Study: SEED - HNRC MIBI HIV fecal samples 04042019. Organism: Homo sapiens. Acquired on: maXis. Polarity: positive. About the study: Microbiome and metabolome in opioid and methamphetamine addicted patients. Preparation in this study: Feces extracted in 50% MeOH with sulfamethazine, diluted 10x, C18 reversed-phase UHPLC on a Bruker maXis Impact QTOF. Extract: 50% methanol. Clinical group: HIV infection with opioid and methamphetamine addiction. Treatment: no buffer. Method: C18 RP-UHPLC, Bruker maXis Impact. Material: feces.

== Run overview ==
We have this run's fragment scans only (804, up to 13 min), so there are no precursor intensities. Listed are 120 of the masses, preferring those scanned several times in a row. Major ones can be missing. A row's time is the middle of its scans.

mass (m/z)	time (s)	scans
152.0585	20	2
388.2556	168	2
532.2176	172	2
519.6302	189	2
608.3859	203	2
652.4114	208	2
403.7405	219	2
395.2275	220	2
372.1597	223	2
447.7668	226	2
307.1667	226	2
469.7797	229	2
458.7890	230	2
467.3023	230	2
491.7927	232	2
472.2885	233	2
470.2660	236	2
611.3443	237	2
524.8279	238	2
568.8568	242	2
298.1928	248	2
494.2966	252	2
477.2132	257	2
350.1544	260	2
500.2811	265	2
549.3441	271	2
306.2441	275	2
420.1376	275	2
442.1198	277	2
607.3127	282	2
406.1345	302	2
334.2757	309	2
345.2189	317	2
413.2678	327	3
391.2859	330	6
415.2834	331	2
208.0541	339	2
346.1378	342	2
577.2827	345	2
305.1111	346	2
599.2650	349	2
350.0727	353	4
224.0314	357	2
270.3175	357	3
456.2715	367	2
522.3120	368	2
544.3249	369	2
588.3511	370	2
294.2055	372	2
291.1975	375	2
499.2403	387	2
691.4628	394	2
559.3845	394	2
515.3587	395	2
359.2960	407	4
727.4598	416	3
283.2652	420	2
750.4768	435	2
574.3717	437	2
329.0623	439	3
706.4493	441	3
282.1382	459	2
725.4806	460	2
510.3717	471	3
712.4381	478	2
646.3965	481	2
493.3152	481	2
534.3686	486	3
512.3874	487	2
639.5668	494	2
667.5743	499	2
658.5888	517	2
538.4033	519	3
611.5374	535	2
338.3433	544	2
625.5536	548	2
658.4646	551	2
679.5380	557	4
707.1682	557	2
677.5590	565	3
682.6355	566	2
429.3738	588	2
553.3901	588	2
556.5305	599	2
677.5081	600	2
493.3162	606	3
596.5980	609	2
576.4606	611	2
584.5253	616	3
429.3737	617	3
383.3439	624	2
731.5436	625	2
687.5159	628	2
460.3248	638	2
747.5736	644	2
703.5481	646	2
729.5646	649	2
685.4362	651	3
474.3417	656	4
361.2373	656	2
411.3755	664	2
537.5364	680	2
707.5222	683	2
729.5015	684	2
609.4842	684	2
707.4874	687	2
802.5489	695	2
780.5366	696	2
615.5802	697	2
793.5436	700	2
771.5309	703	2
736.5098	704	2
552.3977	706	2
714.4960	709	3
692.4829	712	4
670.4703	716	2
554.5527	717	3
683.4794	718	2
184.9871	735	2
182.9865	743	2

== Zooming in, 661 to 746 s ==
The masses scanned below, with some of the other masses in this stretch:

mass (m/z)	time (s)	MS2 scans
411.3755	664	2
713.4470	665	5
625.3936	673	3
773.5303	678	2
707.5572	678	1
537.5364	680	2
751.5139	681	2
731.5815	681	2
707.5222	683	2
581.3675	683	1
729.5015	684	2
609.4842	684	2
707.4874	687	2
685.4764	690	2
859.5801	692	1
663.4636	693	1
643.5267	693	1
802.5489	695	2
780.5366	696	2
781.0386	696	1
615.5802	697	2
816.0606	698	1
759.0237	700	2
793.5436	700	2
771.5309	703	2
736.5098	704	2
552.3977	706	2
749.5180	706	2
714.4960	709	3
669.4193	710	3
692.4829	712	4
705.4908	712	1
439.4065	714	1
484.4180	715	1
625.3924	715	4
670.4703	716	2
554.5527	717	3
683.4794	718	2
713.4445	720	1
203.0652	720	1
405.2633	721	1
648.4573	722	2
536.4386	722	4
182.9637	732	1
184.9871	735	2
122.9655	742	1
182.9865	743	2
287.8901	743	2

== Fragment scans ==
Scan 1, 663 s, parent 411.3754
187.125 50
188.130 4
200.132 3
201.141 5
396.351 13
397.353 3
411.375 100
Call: Tentative composition C28H47N2+. Estimated probability 0.77.
Fragment ions: 187.125 C12H15N2+ | 201.141 C13H17N2+ | 411.375 C28H47N2+ (precursor)

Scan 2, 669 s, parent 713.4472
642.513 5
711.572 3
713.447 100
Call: Tentative composition C37H62N4NaO8+. This scan alone may not settle the call.

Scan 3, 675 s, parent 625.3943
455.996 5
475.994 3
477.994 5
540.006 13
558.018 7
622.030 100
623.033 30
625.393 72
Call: Tentative composition C32H58NaO10+. Another ion of the same compound would help confirm this. Much of the strong signal is not assigned to this ion.

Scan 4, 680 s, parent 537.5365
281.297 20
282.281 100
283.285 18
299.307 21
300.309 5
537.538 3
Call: [M+H]+ of C34H68N2O2; a weak lead is N-[2-(hexadecanoylamino)ethyl]hexadecanamide, CCCCCCCCCCCCCCCC(=O)NCCNC(=O)CCCCCCCCCCCCCCC or something close to it. Estimated probability 0.68.
Fragment ions: 281.297 C18H37N2+ | 282.281 C18H36NO+ | 299.307 C18H39N2O+ | 537.538 C34H69N2O2+ (precursor)

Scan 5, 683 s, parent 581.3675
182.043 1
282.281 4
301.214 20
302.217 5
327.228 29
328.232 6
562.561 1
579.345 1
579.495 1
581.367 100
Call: The ion is C30H54NaO9+. Another ion of the same compound would help confirm this.

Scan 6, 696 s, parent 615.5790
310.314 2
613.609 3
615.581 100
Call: The ion is C38H76N2NaO2+. Another ion of the same compound would help confirm this.

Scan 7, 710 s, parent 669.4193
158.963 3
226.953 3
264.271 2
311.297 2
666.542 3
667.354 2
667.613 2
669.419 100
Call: Tentative composition C34H62NaO11+. Another ion of the same compound would help confirm this.

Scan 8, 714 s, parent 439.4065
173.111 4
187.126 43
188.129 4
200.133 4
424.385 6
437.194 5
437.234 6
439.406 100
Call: Tentative composition C30H51N2+. Estimated probability 0.51.
Fragment ions: 187.126 C12H15N2+ | 439.406 C30H51N2+ (precursor)
Chance of each structure for C30H51N2 [M]+: 1-octadecyl-3-(2,4,6-trimethylphenyl)imidazol-1-ium, CCCCCCCCCCCCCCCCCC[n+]1ccn(-c2c(C)cc(C)cc2C)c1, p=0.11 | 1-octadecyl-3-phenyl-2-propan-2-ylimidazol-1-ium, CCCCCCCCCCCCCCCCCC[n+]1ccn(-c2ccccc2)c1C(C)C, p=0.04 | not listed, p=0.85

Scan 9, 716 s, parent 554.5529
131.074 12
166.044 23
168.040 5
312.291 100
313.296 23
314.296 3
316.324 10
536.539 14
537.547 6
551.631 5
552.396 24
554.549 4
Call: Candidate ion formulas, none certain: C35H72NO3+, score 0.88. If right, neutral C35H71NO3, [M+H]+. If C35H72NO3+: assigned product ions: 316.324 C19H42NO2+, 312.291 C19H38NO2+.

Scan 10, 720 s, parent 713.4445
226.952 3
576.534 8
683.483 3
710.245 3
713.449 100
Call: Tentative composition C36H66NaO12+. Another ion of the same compound would help confirm this.

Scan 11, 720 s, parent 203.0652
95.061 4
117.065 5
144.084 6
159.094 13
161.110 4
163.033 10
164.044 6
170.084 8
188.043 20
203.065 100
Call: Likely formula C11H10N2S ([M+H]+, ion C11H11N2S+). Estimated probability 0.80.
Fragment ions: 95.061 C5H7N2+ | 159.094 C10H11N2+ (CS lost) | 163.033 C8H7N2S+ (C3H4 lost) | 203.065 C11H11N2S+ (precursor)
Chance of each structure: 1,6-dimethyl-[1,3]thiazolo[3,2-a]benzimidazole, Cc1ccc2c(c1)nc1scc(C)n12 as [M+H]+, p=0.27 | 1,4-dimethyl-[1,3]thiazolo[3,2-a]benzimidazol-4-ium, Cc1csc2n1c1ccccc1[n+]2C as [M]+, p=0.15 | Cc1ccc2nc3scc(C)n3c2c1 as [M+H]+ (in silico), p=0.10 | not listed, p=0.48

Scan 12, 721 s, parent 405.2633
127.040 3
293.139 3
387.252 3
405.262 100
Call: Likely formula C22H38O5 ([M+Na]+, ion C22H38NaO5+). Estimated probability 0.73. Class: Fatty Acyls.
Fragment ions: 127.040 C6H7O3+ | 293.139 C14H22NaO5+ | 387.252 C22H36NaO4+ (H2O lost) | 405.262 C22H38NaO5+ (precursor)
Chance of each structure for C22H38O5 [M+Na]+: 15(R)-15-methyl Prostaglandin F2-alpha methyl ester, CCCCCC(C)(O)C=CC1C(O)CC(O)C1CC=CCCCC(=O)OC, p=0.32 | not listed, p=0.68

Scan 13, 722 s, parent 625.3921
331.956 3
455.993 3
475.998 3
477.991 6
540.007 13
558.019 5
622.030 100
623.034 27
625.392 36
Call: The ion is C32H58NaO10+. Another ion of the same compound would help confirm this. Much of the strong signal is not assigned to this ion.

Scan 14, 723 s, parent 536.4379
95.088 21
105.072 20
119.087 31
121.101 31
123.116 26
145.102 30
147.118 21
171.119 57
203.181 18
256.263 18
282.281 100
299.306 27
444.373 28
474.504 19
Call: Low-mass fragments fit 171.119 C13H15+, 147.118 C11H15+, 145.102 C11H13+, 119.087 C9H11+, 105.072 C8H9+.

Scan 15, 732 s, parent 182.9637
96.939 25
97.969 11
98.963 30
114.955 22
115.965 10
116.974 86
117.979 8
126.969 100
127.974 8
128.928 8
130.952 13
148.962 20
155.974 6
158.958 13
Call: Likely inorganic or metal-containing ion. Estimated probability 0.80.

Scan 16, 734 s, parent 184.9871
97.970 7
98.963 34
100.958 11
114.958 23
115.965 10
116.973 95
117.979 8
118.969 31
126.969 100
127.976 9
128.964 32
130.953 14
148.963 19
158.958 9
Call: Likely inorganic or metal-containing ion. Estimated probability 0.80.

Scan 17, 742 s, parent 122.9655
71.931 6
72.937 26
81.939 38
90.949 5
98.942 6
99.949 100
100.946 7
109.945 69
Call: Likely inorganic or metal-containing ion. Estimated probability 0.80.

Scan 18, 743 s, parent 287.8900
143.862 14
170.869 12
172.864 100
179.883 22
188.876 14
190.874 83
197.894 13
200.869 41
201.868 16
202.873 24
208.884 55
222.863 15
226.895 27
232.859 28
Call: Likely inorganic or metal-containing ion. Estimated probability 0.80.

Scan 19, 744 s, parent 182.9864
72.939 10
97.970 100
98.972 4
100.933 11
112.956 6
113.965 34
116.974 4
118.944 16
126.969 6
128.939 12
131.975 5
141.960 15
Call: Likely inorganic or metal-containing ion. Estimated probability 0.80.

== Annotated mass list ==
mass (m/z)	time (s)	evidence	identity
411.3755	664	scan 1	tentatively C28H47N2+
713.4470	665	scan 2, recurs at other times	tentatively C37H62N4NaO8+ (perhaps background, or a peak's tail)
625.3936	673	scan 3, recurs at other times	tentatively C32H58NaO10+ (the spectrum may be mixed) (perhaps background, or a peak's tail)
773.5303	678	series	likely a PEG-type polymer or detergent, in a series with steps of C2H4O
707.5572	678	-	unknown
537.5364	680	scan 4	tentatively N-[2-(hexadecanoylamino)ethyl]hexadecanamide or an isomer, C34H68N2O2 [M+H]+, usually a lab contaminant
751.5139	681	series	likely a PEG-type polymer or detergent, in a series with steps of C2H4O
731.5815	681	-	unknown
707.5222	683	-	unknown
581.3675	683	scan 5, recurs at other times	probably C30H54NaO9+ (perhaps background, or a peak's tail)
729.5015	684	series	likely a PEG-type polymer or detergent, in a series with steps of C2H4O
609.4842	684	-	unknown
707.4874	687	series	likely a PEG-type polymer or detergent, in a series with steps of C2H4O
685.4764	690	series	likely a PEG-type polymer or detergent, in a series with steps of C2H4O
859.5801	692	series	likely a PEG-type polymer or detergent, in a series with steps of C2H4O
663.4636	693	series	likely a PEG-type polymer or detergent, in a series with steps of C2H4O
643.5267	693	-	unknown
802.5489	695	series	likely a PEG-type polymer or detergent, in a series with steps of C2H4O
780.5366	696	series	likely a PEG-type polymer or detergent, in a series with steps of C2H4O
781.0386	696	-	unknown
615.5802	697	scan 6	probably C38H76N2NaO2+
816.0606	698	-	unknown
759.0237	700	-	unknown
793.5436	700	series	likely a PEG-type polymer or detergent, in a series with steps of C2H4O
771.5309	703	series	likely a PEG-type polymer or detergent, in a series with steps of C2H4O
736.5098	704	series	likely a PEG-type polymer or detergent, in a series with steps of C2H4O
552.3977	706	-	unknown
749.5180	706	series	likely a PEG-type polymer or detergent, in a series with steps of C2H4O
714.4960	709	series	likely a PEG-type polymer or detergent, in a series with steps of C2H4O
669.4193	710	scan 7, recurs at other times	tentatively C34H62NaO11+ (perhaps background, or a peak's tail)
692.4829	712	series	likely a PEG-type polymer or detergent, in a series with steps of C2H4O
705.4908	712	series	likely a PEG-type polymer or detergent, in a series with steps of C2H4O
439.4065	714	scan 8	tentatively C30H51N2+
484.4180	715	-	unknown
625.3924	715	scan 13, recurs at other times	probably C32H58NaO10+ (the spectrum may be mixed) (perhaps background, or a peak's tail)
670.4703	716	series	likely a PEG-type polymer or detergent, in a series with steps of C2H4O
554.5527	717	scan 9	unknown
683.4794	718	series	likely a PEG-type polymer or detergent, in a series with steps of C2H4O
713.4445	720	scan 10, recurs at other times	tentatively C36H66NaO12+ (perhaps background, or a peak's tail)
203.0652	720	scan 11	probably C11H10N2S [M+H]+
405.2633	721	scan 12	probably C22H38O5 [M+Na]+
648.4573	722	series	likely a PEG-type polymer or detergent, in a series with steps of C2H4O
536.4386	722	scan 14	unknown
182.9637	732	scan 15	probably an inorganic or metal-containing ion
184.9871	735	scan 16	probably an inorganic or metal-containing ion
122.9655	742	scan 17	probably an inorganic or metal-containing ion
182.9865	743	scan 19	probably an inorganic or metal-containing ion
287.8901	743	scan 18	probably an inorganic or metal-containing ion